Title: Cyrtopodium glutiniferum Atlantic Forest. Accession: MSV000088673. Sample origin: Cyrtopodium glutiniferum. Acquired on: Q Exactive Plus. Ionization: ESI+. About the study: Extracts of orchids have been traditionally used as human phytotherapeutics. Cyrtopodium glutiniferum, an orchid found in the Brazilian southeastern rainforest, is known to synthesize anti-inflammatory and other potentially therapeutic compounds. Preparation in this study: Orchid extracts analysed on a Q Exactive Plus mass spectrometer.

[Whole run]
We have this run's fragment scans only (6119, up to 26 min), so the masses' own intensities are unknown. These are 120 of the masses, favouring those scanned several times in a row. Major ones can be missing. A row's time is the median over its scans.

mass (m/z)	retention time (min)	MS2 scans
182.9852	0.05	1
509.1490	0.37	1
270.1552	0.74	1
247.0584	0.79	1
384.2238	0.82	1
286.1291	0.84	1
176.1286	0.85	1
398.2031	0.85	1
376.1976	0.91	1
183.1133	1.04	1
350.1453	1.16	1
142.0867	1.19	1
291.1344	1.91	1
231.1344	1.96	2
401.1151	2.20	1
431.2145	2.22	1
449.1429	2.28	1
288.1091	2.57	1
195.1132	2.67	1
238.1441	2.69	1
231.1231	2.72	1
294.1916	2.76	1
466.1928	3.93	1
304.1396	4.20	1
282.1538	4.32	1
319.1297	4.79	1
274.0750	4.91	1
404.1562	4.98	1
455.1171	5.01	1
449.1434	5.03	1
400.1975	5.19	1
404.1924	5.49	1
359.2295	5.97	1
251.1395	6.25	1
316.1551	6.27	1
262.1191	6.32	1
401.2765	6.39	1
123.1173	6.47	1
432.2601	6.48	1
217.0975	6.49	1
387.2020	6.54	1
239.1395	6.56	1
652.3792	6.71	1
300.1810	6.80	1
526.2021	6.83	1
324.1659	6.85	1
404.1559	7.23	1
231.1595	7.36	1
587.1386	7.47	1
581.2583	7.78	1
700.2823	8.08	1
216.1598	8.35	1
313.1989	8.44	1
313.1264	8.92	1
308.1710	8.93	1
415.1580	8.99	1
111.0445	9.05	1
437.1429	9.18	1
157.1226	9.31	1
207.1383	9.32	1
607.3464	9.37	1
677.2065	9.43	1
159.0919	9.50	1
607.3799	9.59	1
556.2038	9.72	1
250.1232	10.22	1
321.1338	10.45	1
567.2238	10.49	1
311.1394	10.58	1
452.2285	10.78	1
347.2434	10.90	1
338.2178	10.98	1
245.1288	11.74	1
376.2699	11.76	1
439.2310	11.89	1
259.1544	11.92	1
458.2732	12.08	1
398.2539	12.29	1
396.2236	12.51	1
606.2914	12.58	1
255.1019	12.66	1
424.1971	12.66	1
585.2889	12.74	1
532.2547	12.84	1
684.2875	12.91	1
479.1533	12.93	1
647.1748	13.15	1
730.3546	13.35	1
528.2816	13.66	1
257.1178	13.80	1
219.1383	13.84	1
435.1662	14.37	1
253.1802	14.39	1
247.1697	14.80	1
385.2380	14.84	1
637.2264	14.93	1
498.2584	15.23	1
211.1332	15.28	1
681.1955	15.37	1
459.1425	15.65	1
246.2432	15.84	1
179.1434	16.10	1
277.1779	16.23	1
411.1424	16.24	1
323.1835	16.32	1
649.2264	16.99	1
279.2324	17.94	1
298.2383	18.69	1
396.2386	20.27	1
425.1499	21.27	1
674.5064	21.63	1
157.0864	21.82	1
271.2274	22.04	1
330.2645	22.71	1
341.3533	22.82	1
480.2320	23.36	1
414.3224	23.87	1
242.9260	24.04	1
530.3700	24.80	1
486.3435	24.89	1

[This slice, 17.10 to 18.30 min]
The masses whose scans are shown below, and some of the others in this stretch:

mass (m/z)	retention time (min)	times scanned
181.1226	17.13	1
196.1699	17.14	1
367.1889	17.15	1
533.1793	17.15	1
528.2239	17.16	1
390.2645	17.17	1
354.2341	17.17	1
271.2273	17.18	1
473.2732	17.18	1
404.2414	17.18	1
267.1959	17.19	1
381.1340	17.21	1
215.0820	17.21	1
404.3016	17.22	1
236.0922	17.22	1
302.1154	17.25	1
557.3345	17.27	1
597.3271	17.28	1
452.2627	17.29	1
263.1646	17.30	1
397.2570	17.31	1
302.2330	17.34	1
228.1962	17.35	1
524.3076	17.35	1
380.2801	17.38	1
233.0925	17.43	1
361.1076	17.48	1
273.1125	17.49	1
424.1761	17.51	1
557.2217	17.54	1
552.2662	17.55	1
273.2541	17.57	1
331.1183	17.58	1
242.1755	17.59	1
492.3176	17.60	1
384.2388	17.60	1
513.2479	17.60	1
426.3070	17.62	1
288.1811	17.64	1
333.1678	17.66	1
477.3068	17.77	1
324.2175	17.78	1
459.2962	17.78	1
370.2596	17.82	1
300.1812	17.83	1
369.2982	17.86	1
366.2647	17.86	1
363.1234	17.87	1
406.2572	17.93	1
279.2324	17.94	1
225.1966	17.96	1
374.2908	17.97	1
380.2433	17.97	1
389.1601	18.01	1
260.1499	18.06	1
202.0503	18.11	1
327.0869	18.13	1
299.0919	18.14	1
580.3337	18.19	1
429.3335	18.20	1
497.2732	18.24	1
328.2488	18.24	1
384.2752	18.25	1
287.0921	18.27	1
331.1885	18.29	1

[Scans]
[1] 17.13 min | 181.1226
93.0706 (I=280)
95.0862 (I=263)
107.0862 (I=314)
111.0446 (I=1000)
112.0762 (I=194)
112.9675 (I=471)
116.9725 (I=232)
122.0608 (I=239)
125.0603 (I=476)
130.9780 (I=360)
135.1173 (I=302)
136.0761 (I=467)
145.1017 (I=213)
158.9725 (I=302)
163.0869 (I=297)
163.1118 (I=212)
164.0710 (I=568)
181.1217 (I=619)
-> Mass differences fit H2O to 163.1118, 2 H2O to 145.1017, CH2O2 to 135.1173, C4H8 to 125.0603. Fragments with one fitting formula: 136.0761 C8H10NO+, 135.1173 C10H15+, 125.0603 C7H9O2+, 122.0608 C7H8NO+, 112.0762 C6H10NO+, 111.0446 C6H7O2+, 107.0862 C8H11+, 95.0862 C7H11+, 93.0706 C7H9+.

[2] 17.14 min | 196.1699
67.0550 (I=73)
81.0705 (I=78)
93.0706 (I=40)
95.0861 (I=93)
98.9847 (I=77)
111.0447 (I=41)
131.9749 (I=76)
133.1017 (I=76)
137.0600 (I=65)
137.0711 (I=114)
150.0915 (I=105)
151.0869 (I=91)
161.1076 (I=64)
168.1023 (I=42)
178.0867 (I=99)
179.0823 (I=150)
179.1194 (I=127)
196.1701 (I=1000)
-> Best ion formula, uncertain: C12H22NO+. A better scan would help confirm this.

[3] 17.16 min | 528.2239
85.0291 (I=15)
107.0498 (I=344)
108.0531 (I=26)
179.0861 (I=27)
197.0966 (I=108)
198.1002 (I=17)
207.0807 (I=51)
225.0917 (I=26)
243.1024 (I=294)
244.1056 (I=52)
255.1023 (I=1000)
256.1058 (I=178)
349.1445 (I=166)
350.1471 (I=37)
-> Likely formula C28H30O9 ([M+NH4]+, ion C28H34NO9+).
Peaks: m/z 107.0498 C7H7O+ | m/z 197.0966 C14H13O+ | m/z 207.0807 C15H11O+ | m/z 243.1024 C15H15O3+ | m/z 255.1023 C16H15O3+ | m/z 349.1445 C22H21O4+

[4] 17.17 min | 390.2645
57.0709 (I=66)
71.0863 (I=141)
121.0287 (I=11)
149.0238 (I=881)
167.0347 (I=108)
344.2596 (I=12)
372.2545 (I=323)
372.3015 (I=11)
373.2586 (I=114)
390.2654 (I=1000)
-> Composition C23H36NO4+; not identified further.
Peaks: m/z 57.0709 C4H9+ | m/z 71.0863 C5H11+ | m/z 149.0238 C8H5O3+ | m/z 167.0347 C8H7O4+ | m/z 372.2545 C23H34NO3+ | m/z 390.2654 precursor

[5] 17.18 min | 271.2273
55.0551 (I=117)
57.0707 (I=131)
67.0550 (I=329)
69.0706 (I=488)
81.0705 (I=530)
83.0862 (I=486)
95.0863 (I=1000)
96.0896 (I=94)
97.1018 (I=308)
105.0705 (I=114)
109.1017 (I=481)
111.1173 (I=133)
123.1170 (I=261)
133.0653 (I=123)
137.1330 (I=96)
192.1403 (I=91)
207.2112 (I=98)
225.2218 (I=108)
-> Composition C16H31O3+; not identified further.
Peaks: m/z 55.0551 C4H7+ | m/z 57.0707 C4H9+ | m/z 67.0550 C5H7+ | m/z 69.0706 C5H9+ | m/z 81.0705 C6H9+ | m/z 83.0862 C6H11+ | m/z 95.0863 C7H11+ | m/z 97.1018 C7H13+ | m/z 105.0705 C8H9+ | m/z 109.1017 C8H13+ | m/z 111.1173 C8H15+ | m/z 123.1170 C9H15+ | m/z 137.1330 C10H17+ | m/z 207.2112 C15H27+ | m/z 225.2218 C15H29O+

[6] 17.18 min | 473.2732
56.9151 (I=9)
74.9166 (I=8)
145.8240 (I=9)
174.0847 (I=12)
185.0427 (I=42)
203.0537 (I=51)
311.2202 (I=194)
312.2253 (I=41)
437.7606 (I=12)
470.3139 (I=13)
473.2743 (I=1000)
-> Likely formula C22H42O9 ([M+Na]+, ion C22H42NaO9+).
Peaks: m/z 185.0427 C6H10NaO5+ | m/z 203.0537 C6H12NaO6+ | m/z 311.2202 C16H32NaO4+ | m/z 473.2743 precursor

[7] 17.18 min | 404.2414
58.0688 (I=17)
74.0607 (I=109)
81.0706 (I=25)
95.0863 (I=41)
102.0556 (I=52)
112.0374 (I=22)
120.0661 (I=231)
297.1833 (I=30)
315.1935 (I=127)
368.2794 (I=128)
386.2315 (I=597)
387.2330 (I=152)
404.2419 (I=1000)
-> Likely formula C21H35NO5 ([M+Na]+, ion C21H35NNaO5+).
Peaks: m/z 74.0607 C3H8NO+ | m/z 81.0706 C6H9+ | m/z 95.0863 C7H11+ | m/z 102.0556 C4H8NO2+ | m/z 120.0661 C4H10NO3+ | m/z 297.1833 C18H26NaO2+ | m/z 386.2315 C21H33NNaO4+ | m/z 404.2419 precursor

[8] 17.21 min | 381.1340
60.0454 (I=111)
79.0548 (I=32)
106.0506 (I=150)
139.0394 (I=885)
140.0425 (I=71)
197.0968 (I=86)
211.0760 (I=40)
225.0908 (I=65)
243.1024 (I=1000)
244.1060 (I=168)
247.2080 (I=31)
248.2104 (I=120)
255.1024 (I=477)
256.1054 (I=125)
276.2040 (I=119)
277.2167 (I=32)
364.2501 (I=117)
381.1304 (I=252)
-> Fragments with one fitting formula: 139.0394 C7H7O3+, 106.0506 C3H8NO3+.

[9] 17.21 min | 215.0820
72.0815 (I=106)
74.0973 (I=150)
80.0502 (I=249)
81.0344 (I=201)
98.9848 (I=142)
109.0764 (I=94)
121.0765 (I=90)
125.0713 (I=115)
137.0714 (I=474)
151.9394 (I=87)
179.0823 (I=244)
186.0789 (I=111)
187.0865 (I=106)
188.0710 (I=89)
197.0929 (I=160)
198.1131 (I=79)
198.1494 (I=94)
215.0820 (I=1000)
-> Composition C12H11N2O2+; not identified further.

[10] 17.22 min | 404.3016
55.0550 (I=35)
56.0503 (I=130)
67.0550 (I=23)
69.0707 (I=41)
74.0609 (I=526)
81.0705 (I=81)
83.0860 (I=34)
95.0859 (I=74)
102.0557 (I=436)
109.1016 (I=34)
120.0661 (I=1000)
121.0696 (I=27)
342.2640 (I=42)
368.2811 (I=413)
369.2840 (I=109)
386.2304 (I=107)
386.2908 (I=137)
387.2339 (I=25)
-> Likely formula C21H41NO6 ([M+H]+, ion C21H42NO6+).
Peaks: m/z 56.0503 C3H6N+ | m/z 69.0707 C5H9+ | m/z 74.0609 C3H8NO+ | m/z 81.0705 C6H9+ | m/z 95.0859 C7H11+ | m/z 102.0557 C4H8NO2+ | m/z 120.0661 C4H10NO3+ | m/z 368.2811 C21H38NO4+

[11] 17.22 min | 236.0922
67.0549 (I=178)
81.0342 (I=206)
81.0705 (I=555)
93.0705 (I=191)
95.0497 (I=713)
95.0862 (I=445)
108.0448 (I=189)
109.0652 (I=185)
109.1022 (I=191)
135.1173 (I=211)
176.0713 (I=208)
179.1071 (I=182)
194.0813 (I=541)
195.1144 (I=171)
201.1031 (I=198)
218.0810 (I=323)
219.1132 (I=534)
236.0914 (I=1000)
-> Mass differences fit C2H2O to 194.0813, C2H4O2 to 176.0713. Fragments with one fitting formula: 109.1022 C8H13+, 109.0652 C7H9O+, 108.0448 C6H6NO+, 95.0862 C7H11+, 95.0497 C6H7O+, 93.0705 C7H9+, 81.0705 C6H9+, 81.0342 C5H5O+, 67.0549 C5H7+.

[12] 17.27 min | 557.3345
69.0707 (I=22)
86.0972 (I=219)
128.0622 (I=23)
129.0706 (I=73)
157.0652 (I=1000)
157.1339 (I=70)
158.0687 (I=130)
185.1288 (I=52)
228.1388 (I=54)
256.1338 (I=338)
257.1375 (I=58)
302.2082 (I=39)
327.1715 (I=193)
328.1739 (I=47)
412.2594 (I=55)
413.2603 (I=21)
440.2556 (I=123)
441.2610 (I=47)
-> Likely formula C30H44N4O6 ([M+H]+, ion C30H45N4O6+). Likely class: Carboxylic acids and derivatives.
Peaks: m/z 86.0972 C5H12N+ | m/z 129.0706 C10H9+ | m/z 157.0652 C11H9O+ | m/z 157.1339 C8H17N2O+ | m/z 185.1288 C9H17N2O2+ | m/z 228.1388 C15H18NO+ | m/z 256.1338 C16H18NO2+ | m/z 327.1715 C19H23N2O3+ | m/z 440.2556 C25H34N3O4+

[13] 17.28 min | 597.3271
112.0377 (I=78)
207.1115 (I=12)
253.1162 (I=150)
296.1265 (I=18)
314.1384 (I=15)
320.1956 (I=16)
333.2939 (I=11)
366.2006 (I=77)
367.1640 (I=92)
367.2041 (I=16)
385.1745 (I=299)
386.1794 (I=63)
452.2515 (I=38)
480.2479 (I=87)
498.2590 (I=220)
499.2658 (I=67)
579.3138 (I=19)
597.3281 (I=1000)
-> Likely formula C30H46N4O7 ([M+Na]+, ion C30H46N4NaO7+).
Peaks: m/z 112.0377 C3H7NNaO2+ | m/z 253.1162 C7H17N4O6+ | m/z 314.1384 C16H21NNaO4+ | m/z 320.1956 C15H27N3NaO3+ | m/z 366.2006 C27H26O+• | m/z 452.2515 C21H37N2NaO7+• | m/z 498.2590 C25H37N3NaO6+ | m/z 597.3281 precursor

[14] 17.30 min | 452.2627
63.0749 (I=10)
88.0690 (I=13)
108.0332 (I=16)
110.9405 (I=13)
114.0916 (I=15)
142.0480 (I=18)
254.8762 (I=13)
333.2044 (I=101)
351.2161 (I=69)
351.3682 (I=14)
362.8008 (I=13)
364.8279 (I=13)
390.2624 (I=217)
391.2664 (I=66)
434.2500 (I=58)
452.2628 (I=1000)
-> Best ion formula, uncertain: C22H39NNaO7+. Another ion of the same compound would help confirm this.
Peaks: m/z 114.0916 C6H12NO+ | m/z 142.0480 C4H9NNaO3+ | m/z 351.2161 C18H32NaO5+ | m/z 390.2624 C21H37NNaO4+ | m/z 452.2628 precursor

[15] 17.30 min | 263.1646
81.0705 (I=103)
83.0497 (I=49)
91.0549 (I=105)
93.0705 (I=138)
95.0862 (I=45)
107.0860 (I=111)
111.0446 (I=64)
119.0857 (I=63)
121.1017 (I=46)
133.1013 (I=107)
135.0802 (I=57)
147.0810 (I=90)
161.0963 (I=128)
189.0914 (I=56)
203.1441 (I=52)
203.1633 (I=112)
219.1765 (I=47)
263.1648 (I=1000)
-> Composition C16H23O3+; not identified further.
Peaks: m/z 81.0705 C6H9+ | m/z 83.0497 C5H7O+ | m/z 91.0549 C7H7+ | m/z 93.0705 C7H9+ | m/z 95.0862 C7H11+ | m/z 107.0860 C8H11+ | m/z 111.0446 C6H7O2+ | m/z 119.0857 C9H11+ | m/z 121.1017 C9H13+ | m/z 133.1013 C10H13+ | m/z 135.0802 C9H11O+ | m/z 147.0810 C10H11O+ | m/z 161.0963 C11H13O+ | m/z 189.0914 C12H13O2+ | m/z 203.1441 C14H19O+ | m/z 219.1765 C15H23O+ | m/z 263.1648 precursor

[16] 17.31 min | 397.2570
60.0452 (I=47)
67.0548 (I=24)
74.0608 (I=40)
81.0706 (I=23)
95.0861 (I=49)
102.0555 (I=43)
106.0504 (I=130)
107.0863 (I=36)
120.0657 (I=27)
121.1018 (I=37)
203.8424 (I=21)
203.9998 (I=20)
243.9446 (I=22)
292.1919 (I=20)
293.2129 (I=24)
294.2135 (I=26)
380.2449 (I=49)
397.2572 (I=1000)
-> Fragments with one fitting formula: 121.1018 C9H13+, 120.0657 C4H10NO3+, 107.0863 C8H11+, 106.0504 C3H8NO3+, 102.0555 C4H8NO2+, 95.0861 C7H11+, 81.0706 C6H9+, 74.0608 C3H8NO+, 67.0548 C5H7+, 60.0452 C2H6NO+.

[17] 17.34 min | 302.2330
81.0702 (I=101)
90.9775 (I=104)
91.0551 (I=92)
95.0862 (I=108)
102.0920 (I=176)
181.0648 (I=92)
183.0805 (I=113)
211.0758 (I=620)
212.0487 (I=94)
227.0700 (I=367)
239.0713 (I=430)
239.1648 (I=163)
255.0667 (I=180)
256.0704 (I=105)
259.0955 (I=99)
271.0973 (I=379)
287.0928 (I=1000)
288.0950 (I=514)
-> Fragments with one fitting formula: 102.0920 C5H12NO+, 95.0862 C7H11+, 91.0551 C7H7+, 81.0702 C6H9+.

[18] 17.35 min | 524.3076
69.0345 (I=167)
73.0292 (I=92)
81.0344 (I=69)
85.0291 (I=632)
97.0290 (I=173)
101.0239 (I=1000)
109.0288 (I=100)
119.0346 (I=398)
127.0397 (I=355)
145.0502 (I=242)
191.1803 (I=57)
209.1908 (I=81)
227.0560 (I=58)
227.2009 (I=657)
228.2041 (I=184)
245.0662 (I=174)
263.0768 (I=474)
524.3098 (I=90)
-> Likely formula C24H42O11 ([M+NH4]+, ion C24H46NO11+). Likely class: Saccharolipids.
Peaks: m/z 69.0345 C4H5O+ | m/z 73.0292 C3H5O2+ | m/z 81.0344 C5H5O+ | m/z 85.0291 C4H5O2+ | m/z 97.0290 C5H5O2+ | m/z 101.0239 C4H5O3+ | m/z 109.0288 C6H5O2+ | m/z 119.0346 C4H7O4+ | m/z 127.0397 C6H7O3+ | m/z 145.0502 C6H9O4+ | m/z 191.1803 C14H23+ | m/z 209.1908 C14H25O+ | m/z 227.0560 C10H11O6+ | m/z 227.2009 C14H27O2+ | m/z 245.0662 C10H13O7+ | m/z 263.0768 C10H15O8+ | m/z 524.3098 precursor

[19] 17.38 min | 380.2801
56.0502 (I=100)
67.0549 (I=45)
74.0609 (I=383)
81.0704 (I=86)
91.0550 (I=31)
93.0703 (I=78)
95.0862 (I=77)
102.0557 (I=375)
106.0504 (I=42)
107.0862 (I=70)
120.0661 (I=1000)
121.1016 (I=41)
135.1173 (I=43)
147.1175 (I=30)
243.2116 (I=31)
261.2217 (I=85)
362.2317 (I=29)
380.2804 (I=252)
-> Likely formula C22H37NO4 ([M+H]+, ion C22H38NO4+). Likely class: Carboxylic acids and derivatives.
Peaks: m/z 56.0502 C3H6N+ | m/z 67.0549 C5H7+ | m/z 74.0609 C3H8NO+ | m/z 81.0704 C6H9+ | m/z 93.0703 C7H9+ | m/z 95.0862 C7H11+ | m/z 102.0557 C4H8NO2+ | m/z 106.0504 C3H8NO3+ | m/z 107.0862 C8H11+ | m/z 120.0661 C4H10NO3+ | m/z 121.1016 C9H13+ | m/z 135.1173 C10H15+ | m/z 380.2804 precursor

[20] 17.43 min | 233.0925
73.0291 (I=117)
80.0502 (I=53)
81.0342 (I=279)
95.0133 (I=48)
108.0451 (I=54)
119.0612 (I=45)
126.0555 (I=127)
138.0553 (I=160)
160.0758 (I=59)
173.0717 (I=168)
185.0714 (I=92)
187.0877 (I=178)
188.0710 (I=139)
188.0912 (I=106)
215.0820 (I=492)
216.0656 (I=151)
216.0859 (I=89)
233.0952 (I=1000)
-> Formula candidates: C12H13N2O3+ 0.96. Top candidate: [M+H]+ of C12H12N2O3. If C12H13N2O3+: peaks explained: 215.0820 C12H11N2O2+, 188.0710 C11H10NO2+, 187.0877 C11H11N2O+, 185.0714 C11H9N2O+, 173.0717 C10H9N2O+, 160.0758 C10H10NO+, 138.0553 C7H8NO2+, 126.0555 C6H8NO2+, 119.0612 C7H7N2+, 108.0451 C6H6NO+, 95.0133 C5H3O2+, 81.0342 C5H5O+, 80.0502 C5H6N+, 73.0291 C3H5O2+. Mass differences fit NH3 to 216.0656, H2O to 215.0820, CH2O2 to 187.0877, C2H4O2 to 173.0717.

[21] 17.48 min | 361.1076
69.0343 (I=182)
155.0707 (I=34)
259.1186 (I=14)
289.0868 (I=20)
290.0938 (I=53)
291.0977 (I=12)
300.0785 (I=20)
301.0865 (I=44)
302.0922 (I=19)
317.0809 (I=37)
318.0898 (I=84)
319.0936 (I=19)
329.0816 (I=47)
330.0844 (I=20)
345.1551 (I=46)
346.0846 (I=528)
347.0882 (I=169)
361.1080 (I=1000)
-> Composition C22H17O5+; not identified further.
Chance of each structure for C22H16O5 [M+H]+: latinone, COC1=CC(=O)c2cc(-c3ccccc3)c3cc(O)c(OC)cc3c2C1=O: 0.12 | COc1ccc(C=C2c3cccc(O)c3C(=O)c3c(O)cccc32)cc1O: 0.04 | other: 0.84
Peaks: m/z 69.0343 C4H5O+ | m/z 318.0898 C20H14O4+• | m/z 329.0816 C21H13O4+ | m/z 346.0846 C21H14O5+• | m/z 361.1080 precursor

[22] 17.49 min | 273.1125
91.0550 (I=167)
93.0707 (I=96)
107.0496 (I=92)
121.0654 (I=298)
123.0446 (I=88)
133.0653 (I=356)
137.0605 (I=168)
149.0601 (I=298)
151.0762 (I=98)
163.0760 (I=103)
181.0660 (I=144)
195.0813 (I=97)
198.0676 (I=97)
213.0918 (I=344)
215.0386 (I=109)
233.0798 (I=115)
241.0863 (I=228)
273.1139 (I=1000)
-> Composition C16H17O4+; not identified further. Likely class: Stilbenes.
Peaks: m/z 91.0550 C7H7+ | m/z 93.0707 C7H9+ | m/z 107.0496 C7H7O+ | m/z 121.0654 C8H9O+ | m/z 123.0446 C7H7O2+ | m/z 133.0653 C9H9O+ | m/z 137.0605 C8H9O2+ | m/z 149.0601 C9H9O2+ | m/z 151.0762 C9H11O2+ | m/z 163.0760 C10H11O2+ | m/z 181.0660 C13H9O+ | m/z 195.0813 C14H11O+ | m/z 213.0918 C14H13O2+ | m/z 273.1139 precursor

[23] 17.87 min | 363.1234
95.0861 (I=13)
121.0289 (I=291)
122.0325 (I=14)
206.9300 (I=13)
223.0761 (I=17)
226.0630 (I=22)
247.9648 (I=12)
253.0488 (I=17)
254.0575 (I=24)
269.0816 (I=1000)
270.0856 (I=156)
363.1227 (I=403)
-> Likely formula C22H18O5 ([M+H]+, ion C22H19O5+).
Chance of each structure for C22H18O5 [M+H]+: COc1cc(O)c2c(c1C(=O)c1ccc(O)cc1)CCc1cc(O)ccc1-2: 0.06 | COc1cc(O)c(C(=O)c2ccc(O)cc2)c2c1-c1ccc(O)cc1CC2: 0.05 | other: 0.89
Peaks: m/z 121.0289 C7H5O2+ | m/z 269.0816 C16H13O4+ | m/z 363.1227 precursor

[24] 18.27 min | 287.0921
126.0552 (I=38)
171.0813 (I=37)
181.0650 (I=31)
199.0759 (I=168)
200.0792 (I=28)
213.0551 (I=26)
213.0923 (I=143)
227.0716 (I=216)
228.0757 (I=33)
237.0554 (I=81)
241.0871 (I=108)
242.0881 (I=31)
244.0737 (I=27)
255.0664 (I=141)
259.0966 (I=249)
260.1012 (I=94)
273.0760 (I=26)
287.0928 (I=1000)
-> Composition C16H15O5+; not identified further.
Peaks: m/z 171.0813 C12H11O+ | m/z 181.0650 C13H9O+ | m/z 199.0759 C13H11O2+ | m/z 213.0551 C13H9O3+ | m/z 213.0923 C14H13O2+ | m/z 227.0716 C14H11O3+ | m/z 237.0554 C15H9O3+ | m/z 241.0871 C15H13O3+ | m/z 244.0737 C14H12O4+• | m/z 255.0664 C15H11O4+ | m/z 287.0928 precursor

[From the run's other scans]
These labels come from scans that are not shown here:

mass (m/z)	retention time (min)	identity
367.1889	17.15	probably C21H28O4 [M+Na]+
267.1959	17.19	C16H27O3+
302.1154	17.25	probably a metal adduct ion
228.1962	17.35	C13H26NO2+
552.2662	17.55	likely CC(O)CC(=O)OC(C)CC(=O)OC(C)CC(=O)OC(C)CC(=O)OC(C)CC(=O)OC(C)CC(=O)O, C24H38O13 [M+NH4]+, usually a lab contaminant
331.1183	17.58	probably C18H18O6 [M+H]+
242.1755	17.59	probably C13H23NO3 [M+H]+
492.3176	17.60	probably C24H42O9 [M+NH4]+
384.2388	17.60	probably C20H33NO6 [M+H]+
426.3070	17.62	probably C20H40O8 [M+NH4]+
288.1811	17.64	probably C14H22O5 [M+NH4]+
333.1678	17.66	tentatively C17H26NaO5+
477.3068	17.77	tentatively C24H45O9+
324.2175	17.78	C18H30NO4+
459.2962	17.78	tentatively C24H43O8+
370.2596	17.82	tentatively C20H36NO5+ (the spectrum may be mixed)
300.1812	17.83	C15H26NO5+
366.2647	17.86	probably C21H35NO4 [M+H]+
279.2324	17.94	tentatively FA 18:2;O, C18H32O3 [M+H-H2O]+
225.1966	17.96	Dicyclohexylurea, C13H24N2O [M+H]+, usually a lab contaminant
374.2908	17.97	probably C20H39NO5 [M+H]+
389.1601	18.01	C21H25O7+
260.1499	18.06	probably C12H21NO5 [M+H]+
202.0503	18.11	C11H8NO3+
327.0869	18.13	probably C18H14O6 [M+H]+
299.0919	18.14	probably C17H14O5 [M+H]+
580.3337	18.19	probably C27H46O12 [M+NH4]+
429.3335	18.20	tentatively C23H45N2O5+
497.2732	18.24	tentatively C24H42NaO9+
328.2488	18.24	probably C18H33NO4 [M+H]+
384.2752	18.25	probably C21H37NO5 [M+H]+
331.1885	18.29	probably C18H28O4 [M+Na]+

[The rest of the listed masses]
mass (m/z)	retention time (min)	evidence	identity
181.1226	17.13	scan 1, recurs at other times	unlabelled (perhaps background, or a peak's tail)
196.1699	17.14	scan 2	tentatively C12H22NO+
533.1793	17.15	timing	probably [M+Na]+ of the molecule that gives 528.2239 (C28H30O9)
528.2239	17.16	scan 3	probably C28H30O9 [M+NH4]+
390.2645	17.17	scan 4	C23H36NO4+
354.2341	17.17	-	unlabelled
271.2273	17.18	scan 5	C16H31O3+
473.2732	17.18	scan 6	probably C22H42O9 [M+Na]+
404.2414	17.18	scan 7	probably C21H35NO5 [M+Na]+
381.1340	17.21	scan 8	unlabelled
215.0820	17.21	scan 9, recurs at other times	probably C12H11N2O2+ (perhaps background, or a peak's tail)
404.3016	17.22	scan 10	probably C21H41NO6 [M+H]+
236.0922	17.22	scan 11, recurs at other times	unlabelled (perhaps background, or a peak's tail)
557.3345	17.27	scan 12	probably C30H44N4O6 [M+H]+
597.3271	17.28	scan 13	probably C30H46N4O7 [M+Na]+
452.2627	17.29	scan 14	tentatively C22H39NNaO7+
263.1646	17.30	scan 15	C16H23O3+
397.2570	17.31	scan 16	unlabelled
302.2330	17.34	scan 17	unlabelled
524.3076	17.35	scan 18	probably C24H42O11 [M+NH4]+
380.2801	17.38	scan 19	probably C22H37NO4 [M+H]+
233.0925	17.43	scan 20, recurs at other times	unlabelled (perhaps background, or a peak's tail)
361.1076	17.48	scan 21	C22H17O5+
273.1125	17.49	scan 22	C16H17O4+
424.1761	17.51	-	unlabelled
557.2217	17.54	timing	probably [M+Na]+ of the molecule that gives 552.2662 (C24H38O13), usually a lab contaminant
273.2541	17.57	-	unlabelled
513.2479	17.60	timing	probably [M+K]+ of the molecule that gives 492.3176 (C24H42O9)
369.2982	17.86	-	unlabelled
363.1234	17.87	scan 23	probably C22H18O5 [M+H]+
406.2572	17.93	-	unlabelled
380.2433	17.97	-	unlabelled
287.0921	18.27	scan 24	C16H15O5+

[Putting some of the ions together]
- At 17.16 min, 2 masses probably come from one molecule, C28H30O9: 528.2239 [M+NH4]+ and 533.1793 [M+Na]+.
- At 17.55 min, 2 masses probably come from one molecule, likely CC(O)CC(=O)OC(C)CC(=O)OC(C)CC(=O)OC(C)CC(=O)OC(C)CC(=O)OC(C)CC(=O)O (C24H38O13), usually a lab contaminant: 552.2662 [M+NH4]+ and 557.2217 [M+Na]+.
- At 17.60 min, 2 masses probably come from one molecule, C24H42O9: 492.3176 [M+NH4]+ and 513.2479 [M+K]+.